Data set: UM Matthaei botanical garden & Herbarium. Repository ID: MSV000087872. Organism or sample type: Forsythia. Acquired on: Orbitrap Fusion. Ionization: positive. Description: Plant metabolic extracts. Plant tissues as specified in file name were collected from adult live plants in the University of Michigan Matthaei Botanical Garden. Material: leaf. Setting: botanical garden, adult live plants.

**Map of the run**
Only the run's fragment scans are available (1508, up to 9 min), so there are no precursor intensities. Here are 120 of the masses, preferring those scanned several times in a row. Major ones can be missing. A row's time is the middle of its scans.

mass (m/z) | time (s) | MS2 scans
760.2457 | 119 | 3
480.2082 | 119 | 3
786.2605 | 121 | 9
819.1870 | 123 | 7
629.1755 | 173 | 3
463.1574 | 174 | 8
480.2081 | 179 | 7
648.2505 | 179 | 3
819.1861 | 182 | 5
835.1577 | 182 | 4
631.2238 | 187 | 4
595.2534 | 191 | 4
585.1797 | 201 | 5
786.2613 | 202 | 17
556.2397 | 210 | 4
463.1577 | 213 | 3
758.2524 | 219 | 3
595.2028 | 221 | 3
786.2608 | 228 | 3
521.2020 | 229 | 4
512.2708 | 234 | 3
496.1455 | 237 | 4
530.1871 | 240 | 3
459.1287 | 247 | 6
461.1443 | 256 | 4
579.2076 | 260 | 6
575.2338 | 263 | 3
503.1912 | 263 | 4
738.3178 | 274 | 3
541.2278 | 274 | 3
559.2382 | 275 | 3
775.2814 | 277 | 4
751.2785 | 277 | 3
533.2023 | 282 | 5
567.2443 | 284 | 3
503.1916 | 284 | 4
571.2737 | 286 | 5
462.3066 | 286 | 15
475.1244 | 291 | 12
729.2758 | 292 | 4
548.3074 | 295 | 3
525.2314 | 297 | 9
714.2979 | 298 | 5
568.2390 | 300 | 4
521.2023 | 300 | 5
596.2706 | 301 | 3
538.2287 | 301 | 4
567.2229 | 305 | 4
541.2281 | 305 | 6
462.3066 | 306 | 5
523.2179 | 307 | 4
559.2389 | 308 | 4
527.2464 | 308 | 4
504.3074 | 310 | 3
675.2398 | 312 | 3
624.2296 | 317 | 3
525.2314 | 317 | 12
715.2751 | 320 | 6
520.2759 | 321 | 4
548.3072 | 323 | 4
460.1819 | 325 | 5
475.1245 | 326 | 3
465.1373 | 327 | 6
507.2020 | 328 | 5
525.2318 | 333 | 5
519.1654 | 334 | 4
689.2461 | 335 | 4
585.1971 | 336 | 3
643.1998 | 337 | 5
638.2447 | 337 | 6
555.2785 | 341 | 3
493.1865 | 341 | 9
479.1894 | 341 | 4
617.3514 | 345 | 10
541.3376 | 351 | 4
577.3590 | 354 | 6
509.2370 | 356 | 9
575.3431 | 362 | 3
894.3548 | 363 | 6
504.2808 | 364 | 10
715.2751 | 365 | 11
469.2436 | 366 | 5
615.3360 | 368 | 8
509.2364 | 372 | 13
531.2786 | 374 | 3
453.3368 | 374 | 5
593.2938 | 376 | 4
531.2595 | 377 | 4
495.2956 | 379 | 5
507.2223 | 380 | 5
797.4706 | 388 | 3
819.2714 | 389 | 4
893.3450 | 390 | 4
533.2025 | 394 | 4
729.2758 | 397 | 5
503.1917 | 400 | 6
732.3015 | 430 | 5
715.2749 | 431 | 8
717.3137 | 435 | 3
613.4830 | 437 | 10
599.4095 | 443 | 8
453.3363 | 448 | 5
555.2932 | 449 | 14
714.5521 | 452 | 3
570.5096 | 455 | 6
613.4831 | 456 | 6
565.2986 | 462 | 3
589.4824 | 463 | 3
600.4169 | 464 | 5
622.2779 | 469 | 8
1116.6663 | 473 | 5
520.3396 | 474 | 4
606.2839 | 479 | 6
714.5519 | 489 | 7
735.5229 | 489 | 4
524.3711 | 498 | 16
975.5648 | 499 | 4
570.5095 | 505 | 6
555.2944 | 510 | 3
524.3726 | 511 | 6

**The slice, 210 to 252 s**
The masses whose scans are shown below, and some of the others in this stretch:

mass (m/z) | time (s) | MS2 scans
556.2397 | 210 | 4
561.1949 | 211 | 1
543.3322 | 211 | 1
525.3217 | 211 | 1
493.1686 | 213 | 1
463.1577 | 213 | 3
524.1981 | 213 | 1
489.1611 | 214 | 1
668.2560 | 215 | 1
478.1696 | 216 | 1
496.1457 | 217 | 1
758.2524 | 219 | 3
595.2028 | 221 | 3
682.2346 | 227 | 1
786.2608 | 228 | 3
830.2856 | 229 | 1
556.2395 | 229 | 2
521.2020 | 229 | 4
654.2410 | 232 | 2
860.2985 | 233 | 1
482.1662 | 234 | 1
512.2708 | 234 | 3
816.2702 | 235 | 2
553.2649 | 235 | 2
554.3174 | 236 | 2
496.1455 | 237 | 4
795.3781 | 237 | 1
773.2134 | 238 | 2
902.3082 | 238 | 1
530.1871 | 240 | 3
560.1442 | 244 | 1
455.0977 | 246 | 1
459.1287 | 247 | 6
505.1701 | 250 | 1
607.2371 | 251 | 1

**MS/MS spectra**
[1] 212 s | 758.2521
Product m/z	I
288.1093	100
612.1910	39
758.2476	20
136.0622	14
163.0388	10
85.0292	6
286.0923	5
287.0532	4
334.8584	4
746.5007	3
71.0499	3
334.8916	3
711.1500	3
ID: Ion formula probably C33H44NO19+.
Peak assignments: m/z 85.0292 C4H5O2+; m/z 163.0388 C9H7O3+; m/z 286.0923 C12H16NO7+; m/z 288.1093 C12H18NO7+; m/z 612.1910 C24H36O18+•; m/z 758.2476 C33H44NO19+ (precursor)

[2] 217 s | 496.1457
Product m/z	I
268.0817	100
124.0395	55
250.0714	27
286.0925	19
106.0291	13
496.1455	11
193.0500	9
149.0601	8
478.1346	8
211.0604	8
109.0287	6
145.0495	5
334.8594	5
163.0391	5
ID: Ion formula C22H26NO12+; adduct and structure open.
Peak assignments: m/z 106.0291 C6H4NO+; m/z 109.0287 C6H5O2+; m/z 124.0395 C6H6NO2+; m/z 145.0495 C6H9O4+; m/z 149.0601 C9H9O2+; m/z 163.0391 C9H7O3+; m/z 193.0500 C10H9O4+; m/z 211.0604 C10H11O5+; m/z 250.0714 C12H12NO5+; m/z 268.0817 C12H14NO6+; m/z 286.0925 C12H16NO7+; m/z 478.1346 C22H24NO11+ (loss of H2O); m/z 496.1455 C22H26NO12+ (precursor)

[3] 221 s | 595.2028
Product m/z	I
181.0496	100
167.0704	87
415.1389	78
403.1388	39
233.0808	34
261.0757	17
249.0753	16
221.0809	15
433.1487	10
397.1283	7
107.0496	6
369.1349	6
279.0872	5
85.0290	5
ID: Ion formula C28H35O14+; adduct and structure open.
Peak assignments: m/z 85.0290 C4H5O2+; m/z 107.0496 C7H7O+; m/z 167.0704 C9H11O3+; m/z 181.0496 C9H9O4+; m/z 221.0809 C12H13O4+; m/z 233.0808 C13H13O4+; m/z 261.0757 C14H13O5+; m/z 279.0872 C14H15O6+; m/z 369.1349 C21H21O6+; m/z 397.1283 C22H21O7+ (loss of C6H14O7); m/z 403.1388 C21H23O8+ (loss of C7H12O6); m/z 415.1389 C22H23O8+ (loss of C6H12O6)

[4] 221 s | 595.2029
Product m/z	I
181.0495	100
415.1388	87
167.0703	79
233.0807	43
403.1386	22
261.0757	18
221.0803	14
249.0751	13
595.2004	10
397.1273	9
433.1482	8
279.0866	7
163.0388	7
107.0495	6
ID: Ion formula C28H35O14+; adduct and structure open. Likely class: Lignan glycosides.
Peak assignments: m/z 107.0495 C7H7O+; m/z 163.0388 C9H7O3+; m/z 167.0703 C9H11O3+; m/z 181.0495 C9H9O4+; m/z 233.0807 C13H13O4+; m/z 261.0757 C14H13O5+; m/z 279.0866 C14H15O6+; m/z 403.1386 C21H23O8+ (loss of C7H12O6); m/z 415.1388 C22H23O8+ (loss of C6H12O6); m/z 595.2004 C28H35O14+ (precursor)

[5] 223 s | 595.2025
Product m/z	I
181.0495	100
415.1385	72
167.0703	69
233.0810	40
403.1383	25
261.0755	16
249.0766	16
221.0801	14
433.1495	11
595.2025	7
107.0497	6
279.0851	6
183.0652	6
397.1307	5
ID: Ion formula C28H35O14+; adduct and structure open.
Peak assignments: m/z 107.0497 C7H7O+; m/z 167.0703 C9H11O3+; m/z 181.0495 C9H9O4+; m/z 183.0652 C9H11O4+; m/z 233.0810 C13H13O4+; m/z 249.0766 C13H13O5+; m/z 397.1307 C22H21O7+ (loss of C6H14O7); m/z 415.1385 C22H23O8+ (loss of C6H12O6); m/z 433.1495 C22H25O9+ (loss of C6H10O5); m/z 595.2025 C28H35O14+ (precursor)

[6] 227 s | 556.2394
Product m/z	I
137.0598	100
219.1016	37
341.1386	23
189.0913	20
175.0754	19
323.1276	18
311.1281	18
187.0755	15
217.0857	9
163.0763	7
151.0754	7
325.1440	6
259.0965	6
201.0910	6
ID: C26H34O12, [M+NH4]+: C1(CO)C(c2ccc(OC3OC(CO)C(O)C(O)C3O)c(OC)c2)OCC1C(O)c1ccc(O)c(OC)c1 or an isomer (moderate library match).
Peak assignments: m/z 137.0598 C8H9O2+; m/z 163.0763 C10H11O2+; m/z 175.0754 C11H11O2+; m/z 187.0755 C12H11O2+; m/z 189.0913 C12H13O2+; m/z 217.0857 C13H13O3+

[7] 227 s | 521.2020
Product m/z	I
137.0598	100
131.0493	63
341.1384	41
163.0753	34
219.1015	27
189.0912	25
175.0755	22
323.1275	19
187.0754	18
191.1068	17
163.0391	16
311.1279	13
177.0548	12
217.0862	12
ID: Ion formula C26H33O11+; adduct and structure open.
Peak assignments: m/z 131.0493 C9H7O+; m/z 137.0598 C8H9O2+; m/z 163.0391 C9H7O3+; m/z 163.0753 C10H11O2+; m/z 175.0755 C11H11O2+; m/z 177.0548 C10H9O3+; m/z 187.0754 C12H11O2+; m/z 189.0912 C12H13O2+; m/z 191.1068 C12H15O2+; m/z 217.0862 C13H13O3+; m/z 219.1015 C13H15O3+; m/z 311.1279 C19H19O4+; m/z 323.1275 C20H19O4+ (loss of C6H14O7); m/z 341.1384 C20H21O5+ (loss of C6H12O6)

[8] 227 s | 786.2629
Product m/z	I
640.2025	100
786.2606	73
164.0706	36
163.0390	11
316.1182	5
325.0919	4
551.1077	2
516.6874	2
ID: C38H44NO17+; most likely C38H43NO17 as [M+H]+. No structure assigned. Likely class: Cinnamic acids and derivatives.
Peak assignments: m/z 163.0390 C9H7O3+; m/z 164.0706 C9H10NO2+; m/z 316.1182 C17H18NO5+; m/z 325.0919 C15H17O8+; m/z 786.2606 C38H44NO17+ (precursor)

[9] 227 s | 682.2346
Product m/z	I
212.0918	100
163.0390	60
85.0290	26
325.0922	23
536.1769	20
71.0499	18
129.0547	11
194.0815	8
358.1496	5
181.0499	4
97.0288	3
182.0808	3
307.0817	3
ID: Ion formula C31H40NO16+; adduct and structure open.
Peak assignments: m/z 71.0499 C4H7O+; m/z 85.0290 C4H5O2+; m/z 129.0547 C6H9O3+; m/z 163.0390 C9H7O3+; m/z 181.0499 C9H9O4+; m/z 194.0815 C10H12NO3+; m/z 212.0918 C10H14NO4+; m/z 325.0922 C15H17O8+; m/z 358.1496 C16H24NO8+; m/z 536.1769 C25H30NO12+ (loss of C6H10O4)

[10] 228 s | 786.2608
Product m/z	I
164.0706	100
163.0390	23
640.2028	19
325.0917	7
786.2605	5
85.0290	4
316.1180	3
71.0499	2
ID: C38H44NO17+; most likely C38H43NO17 as [M+H]+. No structure assigned.
Peak assignments: m/z 163.0390 C9H7O3+; m/z 164.0706 C9H10NO2+; m/z 325.0917 C15H17O8+; m/z 640.2028 C32H34NO13+ (loss of C6H10O4); m/z 786.2605 C38H44NO17+ (precursor)

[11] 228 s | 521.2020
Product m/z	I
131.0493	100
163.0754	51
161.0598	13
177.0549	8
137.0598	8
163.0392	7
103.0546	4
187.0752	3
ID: Ion formula C26H33O11+; adduct and structure open.
Peak assignments: m/z 131.0493 C9H7O+; m/z 137.0598 C8H9O2+; m/z 161.0598 C10H9O2+; m/z 163.0392 C9H7O3+; m/z 163.0754 C10H11O2+; m/z 177.0549 C10H9O3+

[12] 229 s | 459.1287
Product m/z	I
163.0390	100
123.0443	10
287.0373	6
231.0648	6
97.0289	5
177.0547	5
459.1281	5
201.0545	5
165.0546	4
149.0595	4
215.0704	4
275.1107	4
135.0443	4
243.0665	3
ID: Ion formula C23H23O10+; adduct and structure open.
Peak assignments: m/z 97.0289 C5H5O2+; m/z 123.0443 C7H7O2+; m/z 163.0390 C9H7O3+; m/z 165.0546 C9H9O3+; m/z 177.0547 C10H9O3+; m/z 201.0545 C12H9O3+; m/z 459.1281 C23H23O10+ (precursor)

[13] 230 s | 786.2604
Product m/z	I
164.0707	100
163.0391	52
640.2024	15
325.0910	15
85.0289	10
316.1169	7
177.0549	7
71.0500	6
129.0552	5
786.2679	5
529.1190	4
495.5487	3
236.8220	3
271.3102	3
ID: C38H44NO17+; most likely C38H43NO17 as [M+H]+. No structure assigned. Likely class: Cinnamic acids and derivatives.
Peak assignments: m/z 71.0500 C4H7O+; m/z 85.0289 C4H5O2+; m/z 129.0552 C6H9O3+; m/z 163.0391 C9H7O3+; m/z 164.0707 C9H10NO2+; m/z 177.0549 C10H9O3+; m/z 529.1190 C22H25O15+; m/z 786.2679 C38H44NO17+ (precursor)

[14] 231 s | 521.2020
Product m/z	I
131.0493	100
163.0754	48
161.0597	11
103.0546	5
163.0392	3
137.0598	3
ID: Ion formula C26H33O11+; adduct and structure open.
Peak assignments: m/z 103.0546 C8H7+; m/z 131.0493 C9H7O+; m/z 161.0597 C10H9O2+; m/z 163.0754 C10H11O2+

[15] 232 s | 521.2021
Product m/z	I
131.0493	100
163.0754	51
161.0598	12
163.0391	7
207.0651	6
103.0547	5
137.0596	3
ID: Ion formula C26H33O11+; adduct and structure open.
Peak assignments: m/z 103.0547 C8H7+; m/z 131.0493 C9H7O+; m/z 161.0598 C10H9O2+; m/z 163.0391 C9H7O3+; m/z 163.0754 C10H11O2+; m/z 207.0651 C11H11O4+

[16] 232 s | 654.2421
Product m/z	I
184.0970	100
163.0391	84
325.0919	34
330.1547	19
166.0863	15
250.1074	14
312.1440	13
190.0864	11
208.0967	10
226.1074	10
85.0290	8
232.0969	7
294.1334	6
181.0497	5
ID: C30H40NO15+; most likely C30H39NO15 as [M+H]+. No structure assigned. Likely class: Cinnamic acids and derivatives.
Peak assignments: m/z 85.0290 C4H5O2+; m/z 163.0391 C9H7O3+; m/z 166.0863 C9H12NO2+; m/z 181.0497 C9H9O4+; m/z 184.0970 C9H14NO3+; m/z 190.0864 C11H12NO2+; m/z 208.0967 C11H14NO3+; m/z 226.1074 C11H16NO4+; m/z 232.0969 C13H14NO3+; m/z 250.1074 C13H16NO4+; m/z 294.1334 C15H20NO5+; m/z 312.1440 C15H22NO6+; m/z 325.0919 C15H17O8+; m/z 330.1547 C15H24NO7+

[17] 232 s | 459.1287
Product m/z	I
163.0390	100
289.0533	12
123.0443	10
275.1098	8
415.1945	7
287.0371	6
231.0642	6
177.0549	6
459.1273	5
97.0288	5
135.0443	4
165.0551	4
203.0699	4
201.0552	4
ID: Ion formula C23H23O10+; adduct and structure open.
Peak assignments: m/z 97.0288 C5H5O2+; m/z 123.0443 C7H7O2+; m/z 135.0443 C8H7O2+; m/z 163.0390 C9H7O3+; m/z 165.0551 C9H9O3+; m/z 177.0549 C10H9O3+; m/z 459.1273 C23H23O10+ (precursor)

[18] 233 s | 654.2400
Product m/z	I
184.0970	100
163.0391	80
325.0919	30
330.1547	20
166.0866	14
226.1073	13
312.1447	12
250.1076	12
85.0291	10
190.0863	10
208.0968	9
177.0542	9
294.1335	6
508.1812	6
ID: C30H40NO15+; most likely C30H39NO15 as [M+H]+. No structure assigned. Likely class: Cinnamic acids and derivatives.
Peak assignments: m/z 85.0291 C4H5O2+; m/z 163.0391 C9H7O3+; m/z 166.0866 C9H12NO2+; m/z 177.0542 C10H9O3+; m/z 184.0970 C9H14NO3+; m/z 190.0863 C11H12NO2+; m/z 208.0968 C11H14NO3+; m/z 226.1073 C11H16NO4+; m/z 250.1076 C13H16NO4+; m/z 294.1335 C15H20NO5+; m/z 312.1447 C15H22NO6+; m/z 325.0919 C15H17O8+; m/z 330.1547 C15H24NO7+; m/z 508.1812 C24H30NO11+ (loss of C6H10O4)

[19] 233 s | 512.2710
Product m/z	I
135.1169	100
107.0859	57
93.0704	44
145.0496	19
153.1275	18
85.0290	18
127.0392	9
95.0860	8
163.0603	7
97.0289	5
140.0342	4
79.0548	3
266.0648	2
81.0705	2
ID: C22H42NO12+; most likely C22H38O12 as [M+NH4]+. No structure assigned.
Peak assignments: m/z 85.0290 C4H5O2+; m/z 93.0704 C7H9+; m/z 95.0860 C7H11+; m/z 97.0289 C5H5O2+; m/z 107.0859 C8H11+; m/z 127.0392 C6H7O3+; m/z 135.1169 C10H15+; m/z 145.0496 C6H9O4+; m/z 153.1275 C10H17O+; m/z 163.0603 C6H11O5+

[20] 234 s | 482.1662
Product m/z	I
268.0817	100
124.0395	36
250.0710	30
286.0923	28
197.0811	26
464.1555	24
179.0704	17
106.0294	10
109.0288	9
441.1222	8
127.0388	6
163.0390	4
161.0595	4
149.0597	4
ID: Ion formula C22H28NO11+; adduct and structure open.
Peak assignments: m/z 106.0294 C6H4NO+; m/z 109.0288 C6H5O2+; m/z 124.0395 C6H6NO2+; m/z 127.0388 C6H7O3+; m/z 163.0390 C9H7O3+; m/z 179.0704 C10H11O3+; m/z 197.0811 C10H13O4+; m/z 250.0710 C12H12NO5+; m/z 268.0817 C12H14NO6+; m/z 286.0923 C12H16NO7+ (loss of C10H12O4); m/z 464.1555 C22H26NO10+ (loss of H2O)

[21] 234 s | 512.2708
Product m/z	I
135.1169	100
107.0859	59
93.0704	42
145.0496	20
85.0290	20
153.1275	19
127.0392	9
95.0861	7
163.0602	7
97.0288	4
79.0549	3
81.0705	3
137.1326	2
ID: C22H42NO12+; most likely C22H38O12 as [M+NH4]+. No structure assigned.
Peak assignments: m/z 85.0290 C4H5O2+; m/z 93.0704 C7H9+; m/z 95.0861 C7H11+; m/z 97.0288 C5H5O2+; m/z 107.0859 C8H11+; m/z 127.0392 C6H7O3+; m/z 135.1169 C10H15+; m/z 145.0496 C6H9O4+; m/z 153.1275 C10H17O+; m/z 163.0602 C6H11O5+

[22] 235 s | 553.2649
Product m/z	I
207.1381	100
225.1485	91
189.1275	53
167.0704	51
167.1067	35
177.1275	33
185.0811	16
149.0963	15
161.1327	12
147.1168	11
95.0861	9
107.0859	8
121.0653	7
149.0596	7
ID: Ion formula C28H41O11+; adduct and structure open.
Peak assignments: m/z 95.0861 C7H11+; m/z 107.0859 C8H11+; m/z 121.0653 C8H9O+; m/z 147.1168 C11H15+; m/z 149.0596 C9H9O2+; m/z 149.0963 C10H13O+; m/z 161.1327 C12H17+; m/z 167.0704 C9H11O3+; m/z 167.1067 C10H15O2+; m/z 177.1275 C12H17O+; m/z 185.0811 C9H13O4+; m/z 189.1275 C13H17O+; m/z 207.1381 C13H19O2+; m/z 225.1485 C13H21O3+

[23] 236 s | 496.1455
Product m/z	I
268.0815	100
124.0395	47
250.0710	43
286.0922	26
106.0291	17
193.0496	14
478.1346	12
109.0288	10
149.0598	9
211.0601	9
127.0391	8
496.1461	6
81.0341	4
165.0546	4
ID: Ion formula C22H26NO12+; adduct and structure open.
Peak assignments: m/z 81.0341 C5H5O+; m/z 106.0291 C6H4NO+; m/z 109.0288 C6H5O2+; m/z 124.0395 C6H6NO2+; m/z 127.0391 C6H7O3+; m/z 149.0598 C9H9O2+; m/z 165.0546 C9H9O3+; m/z 193.0496 C10H9O4+; m/z 211.0601 C10H11O5+; m/z 250.0710 C12H12NO5+; m/z 268.0815 C12H14NO6+; m/z 286.0922 C12H16NO7+; m/z 478.1346 C22H24NO11+ (loss of H2O); m/z 496.1461 C22H26NO12+ (precursor)

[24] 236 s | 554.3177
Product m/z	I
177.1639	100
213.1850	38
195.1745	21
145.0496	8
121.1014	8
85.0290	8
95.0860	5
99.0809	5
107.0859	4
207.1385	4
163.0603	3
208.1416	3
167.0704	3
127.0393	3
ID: C25H48NO12+; most likely C25H44O12 as [M+NH4]+. No structure assigned.
Peak assignments: m/z 85.0290 C4H5O2+; m/z 95.0860 C7H11+; m/z 99.0809 C6H11O+; m/z 121.1014 C9H13+; m/z 145.0496 C6H9O4+; m/z 177.1639 C13H21+; m/z 195.1745 C13H23O+; m/z 213.1850 C13H25O2+

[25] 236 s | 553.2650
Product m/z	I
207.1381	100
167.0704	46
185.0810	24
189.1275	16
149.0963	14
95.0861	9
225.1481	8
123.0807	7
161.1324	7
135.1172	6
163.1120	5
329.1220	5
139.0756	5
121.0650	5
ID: C28H41O11+; most likely C28H40O11 as [M+H]+. No structure assigned.
Peak assignments: m/z 95.0861 C7H11+; m/z 121.0650 C8H9O+; m/z 123.0807 C8H11O+; m/z 135.1172 C10H15+; m/z 139.0756 C8H11O2+; m/z 149.0963 C10H13O+; m/z 161.1324 C12H17+; m/z 163.1120 C11H15O+; m/z 167.0704 C9H11O3+; m/z 185.0810 C9H13O4+; m/z 189.1275 C13H17O+; m/z 207.1381 C13H19O2+

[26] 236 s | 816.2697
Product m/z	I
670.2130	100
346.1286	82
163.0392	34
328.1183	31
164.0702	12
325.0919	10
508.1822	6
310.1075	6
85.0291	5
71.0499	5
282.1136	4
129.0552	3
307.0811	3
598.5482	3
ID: Precursor loses C6H10O4 to 670.2130. Small ions: 85.0291 C4H5O2+. No formula scored well. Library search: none.

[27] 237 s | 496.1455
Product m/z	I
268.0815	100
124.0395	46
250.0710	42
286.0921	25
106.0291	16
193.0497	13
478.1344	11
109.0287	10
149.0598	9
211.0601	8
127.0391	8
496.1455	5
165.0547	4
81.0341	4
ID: Ion formula C22H26NO12+; adduct and structure open.
Peak assignments: m/z 81.0341 C5H5O+; m/z 106.0291 C6H4NO+; m/z 109.0287 C6H5O2+; m/z 124.0395 C6H6NO2+; m/z 127.0391 C6H7O3+; m/z 149.0598 C9H9O2+; m/z 165.0547 C9H9O3+; m/z 193.0497 C10H9O4+; m/z 211.0601 C10H11O5+; m/z 250.0710 C12H12NO5+; m/z 268.0815 C12H14NO6+; m/z 286.0921 C12H16NO7+; m/z 478.1344 C22H24NO11+ (loss of H2O); m/z 496.1455 C22H26NO12+ (precursor)

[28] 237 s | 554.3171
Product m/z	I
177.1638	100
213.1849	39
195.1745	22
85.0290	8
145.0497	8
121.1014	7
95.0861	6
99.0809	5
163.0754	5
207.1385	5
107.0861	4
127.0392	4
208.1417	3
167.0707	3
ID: C25H48NO12+; most likely C25H44O12 as [M+NH4]+. No structure assigned.
Peak assignments: m/z 85.0290 C4H5O2+; m/z 95.0861 C7H11+; m/z 99.0809 C6H11O+; m/z 107.0861 C8H11+; m/z 121.1014 C9H13+; m/z 145.0497 C6H9O4+; m/z 163.0754 C10H11O2+; m/z 177.1638 C13H21+; m/z 195.1745 C13H23O+; m/z 207.1385 C13H19O2+; m/z 213.1849 C13H25O2+

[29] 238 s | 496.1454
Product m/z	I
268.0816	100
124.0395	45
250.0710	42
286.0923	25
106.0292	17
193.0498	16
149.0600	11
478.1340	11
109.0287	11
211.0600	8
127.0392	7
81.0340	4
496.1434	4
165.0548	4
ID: Ion formula C22H26NO12+; adduct and structure open. Likely class: Prenol lipids.
Peak assignments: m/z 81.0340 C5H5O+; m/z 106.0292 C6H4NO+; m/z 109.0287 C6H5O2+; m/z 124.0395 C6H6NO2+; m/z 127.0392 C6H7O3+; m/z 149.0600 C9H9O2+; m/z 193.0498 C10H9O4+; m/z 211.0600 C10H11O5+; m/z 250.0710 C12H12NO5+; m/z 268.0816 C12H14NO6+; m/z 286.0923 C12H16NO7+; m/z 478.1340 C22H24NO11+ (loss of H2O); m/z 496.1434 C22H26NO12+ (precursor)

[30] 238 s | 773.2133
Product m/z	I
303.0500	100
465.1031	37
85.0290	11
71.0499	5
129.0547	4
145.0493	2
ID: C33H41O21+; most likely C33H40O21 as [M+H]+. No structure assigned.
Peak assignments: m/z 71.0499 C4H7O+; m/z 85.0290 C4H5O2+; m/z 303.0500 C15H11O7+; m/z 465.1031 C21H21O12+
Structure candidates for C33H40O21 [M+H]+, most likely first: CC1OC(OC2C(Oc3c(-c4ccc(O)c(O)c4)oc4cc(OC5OC(CO)C(O)C(O)C5O)cc(O)c4c3=O)OC(CO)C(O)C2O)C(O)C(O)C1O, p=0.08; CC1OC(OCC2OC(Oc3c(-c4ccc(O)cc4)oc4cc(O)c(OC5OC(CO)C(O)C(O)C5O)c(O)c4c3=O)C(O)C(O)C2O)C(O)C(O)C1O, p=0.04; CC1OC(OCC2OC(Oc3cc(O)c4c(=O)c(OC5OC(CO)C(O)C(O)C5O)c(-c5ccc(O)c(O)c5)oc4c3)C(O)C(O)C2O)C(O)C(O)C1O, p=0.03; none of these, p=0.85

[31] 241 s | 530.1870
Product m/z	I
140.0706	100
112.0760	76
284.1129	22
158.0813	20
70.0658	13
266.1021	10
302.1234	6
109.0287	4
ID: Ion formula C23H32NO13+; adduct and structure open.
Peak assignments: m/z 70.0658 C4H8N+; m/z 109.0287 C6H5O2+; m/z 112.0760 C6H10NO+; m/z 140.0706 C7H10NO2+; m/z 158.0813 C7H12NO3+; m/z 266.1021 C13H16NO5+; m/z 284.1129 C13H18NO6+; m/z 302.1234 C13H20NO7+

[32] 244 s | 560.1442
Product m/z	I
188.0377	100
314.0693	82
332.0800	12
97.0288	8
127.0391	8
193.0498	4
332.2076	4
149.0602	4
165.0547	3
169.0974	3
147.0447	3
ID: Small ions: 127.0391 C6H7O3+, 97.0288 C5H5O2+. No formula scored well. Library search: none.

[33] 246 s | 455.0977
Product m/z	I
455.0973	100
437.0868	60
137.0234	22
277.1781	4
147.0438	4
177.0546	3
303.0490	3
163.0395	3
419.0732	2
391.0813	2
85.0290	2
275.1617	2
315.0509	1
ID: Ion formula probably C23H19O10+.
Peak assignments: m/z 137.0234 C7H5O3+; m/z 147.0438 C9H7O2+; m/z 163.0395 C9H7O3+; m/z 177.0546 C10H9O3+; m/z 437.0868 C23H17O9+ (loss of H2O); m/z 455.0973 C23H19O10+ (precursor)

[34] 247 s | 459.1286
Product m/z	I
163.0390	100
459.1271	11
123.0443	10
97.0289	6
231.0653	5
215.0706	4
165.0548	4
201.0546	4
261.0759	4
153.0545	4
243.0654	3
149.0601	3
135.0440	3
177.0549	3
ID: Ion formula C23H23O10+; adduct and structure open.
Peak assignments: m/z 97.0289 C5H5O2+; m/z 123.0443 C7H7O2+; m/z 163.0390 C9H7O3+; m/z 165.0548 C9H9O3+; m/z 215.0706 C13H11O3+; m/z 231.0653 C13H11O4+; m/z 459.1271 C23H23O10+ (precursor)

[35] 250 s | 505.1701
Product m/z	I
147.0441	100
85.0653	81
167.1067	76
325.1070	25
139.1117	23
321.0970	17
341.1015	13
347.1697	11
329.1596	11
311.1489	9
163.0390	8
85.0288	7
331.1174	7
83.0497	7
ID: Ion formula probably C25H29O11+.
Peak assignments: m/z 83.0497 C5H7O+; m/z 85.0288 C4H5O2+; m/z 85.0653 C5H9O+; m/z 139.1117 C9H15O+; m/z 147.0441 C9H7O2+; m/z 163.0390 C9H7O3+; m/z 167.1067 C10H15O2+; m/z 311.1489 C16H23O6+ (loss of C9H6O5); m/z 321.0970 C16H17O7+ (loss of C9H12O4); m/z 325.1070 C19H17O5+ (loss of C6H12O6); m/z 331.1174 C18H19O6+ (loss of C7H10O5)

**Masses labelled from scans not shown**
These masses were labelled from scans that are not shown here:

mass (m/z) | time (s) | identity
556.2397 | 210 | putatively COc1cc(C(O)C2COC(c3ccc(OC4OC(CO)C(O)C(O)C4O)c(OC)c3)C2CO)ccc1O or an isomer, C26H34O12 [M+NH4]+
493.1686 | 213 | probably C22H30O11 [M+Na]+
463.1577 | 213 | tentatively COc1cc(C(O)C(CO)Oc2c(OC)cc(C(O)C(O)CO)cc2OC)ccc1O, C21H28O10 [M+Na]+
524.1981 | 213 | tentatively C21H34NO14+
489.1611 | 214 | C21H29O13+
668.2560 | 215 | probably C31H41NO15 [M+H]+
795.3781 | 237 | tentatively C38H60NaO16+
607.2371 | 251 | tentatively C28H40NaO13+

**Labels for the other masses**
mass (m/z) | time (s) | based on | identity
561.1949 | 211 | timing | probably [M+Na]+ of the molecule that gives 556.2397 (C26H34O12)
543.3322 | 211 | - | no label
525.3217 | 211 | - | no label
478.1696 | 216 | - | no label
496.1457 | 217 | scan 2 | C22H26NO12+
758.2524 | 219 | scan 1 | tentatively C33H44NO19+
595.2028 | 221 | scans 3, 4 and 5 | C28H35O14+
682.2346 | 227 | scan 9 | C31H40NO16+
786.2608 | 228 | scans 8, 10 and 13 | probably C38H43NO17 [M+H]+
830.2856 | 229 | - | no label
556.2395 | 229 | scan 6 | tentatively COc1cc(C(O)C2COC(c3ccc(OC4OC(CO)C(O)C(O)C4O)c(OC)c3)C2CO)ccc1O or an isomer, C26H34O12 [M+NH4]+
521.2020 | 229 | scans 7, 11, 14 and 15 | C26H33O11+
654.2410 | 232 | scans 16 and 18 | probably C30H39NO15 [M+H]+
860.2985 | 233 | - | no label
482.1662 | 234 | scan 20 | C22H28NO11+
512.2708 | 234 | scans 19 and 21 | probably C22H38O12 [M+NH4]+
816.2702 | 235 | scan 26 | no label
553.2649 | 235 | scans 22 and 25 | probably C28H40O11 [M+H]+
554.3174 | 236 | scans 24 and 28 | probably C25H44O12 [M+NH4]+
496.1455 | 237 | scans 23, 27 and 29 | C22H26NO12+
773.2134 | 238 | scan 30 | probably C33H40O21 [M+H]+
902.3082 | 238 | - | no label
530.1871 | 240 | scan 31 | C23H32NO13+
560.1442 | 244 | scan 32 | no label
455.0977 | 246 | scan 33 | tentatively C23H19O10+
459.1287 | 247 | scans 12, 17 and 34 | C23H23O10+
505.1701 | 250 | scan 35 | tentatively C25H29O11+

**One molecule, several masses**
- At 210 s, 2 masses probably come from one molecule, putatively COc1cc(C(O)C2COC(c3ccc(OC4OC(CO)C(O)C(O)C4O)c(OC)c3)C2CO)ccc1O or an isomer (C26H34O12): 556.2397 [M+NH4]+ and 561.1949 [M+Na]+.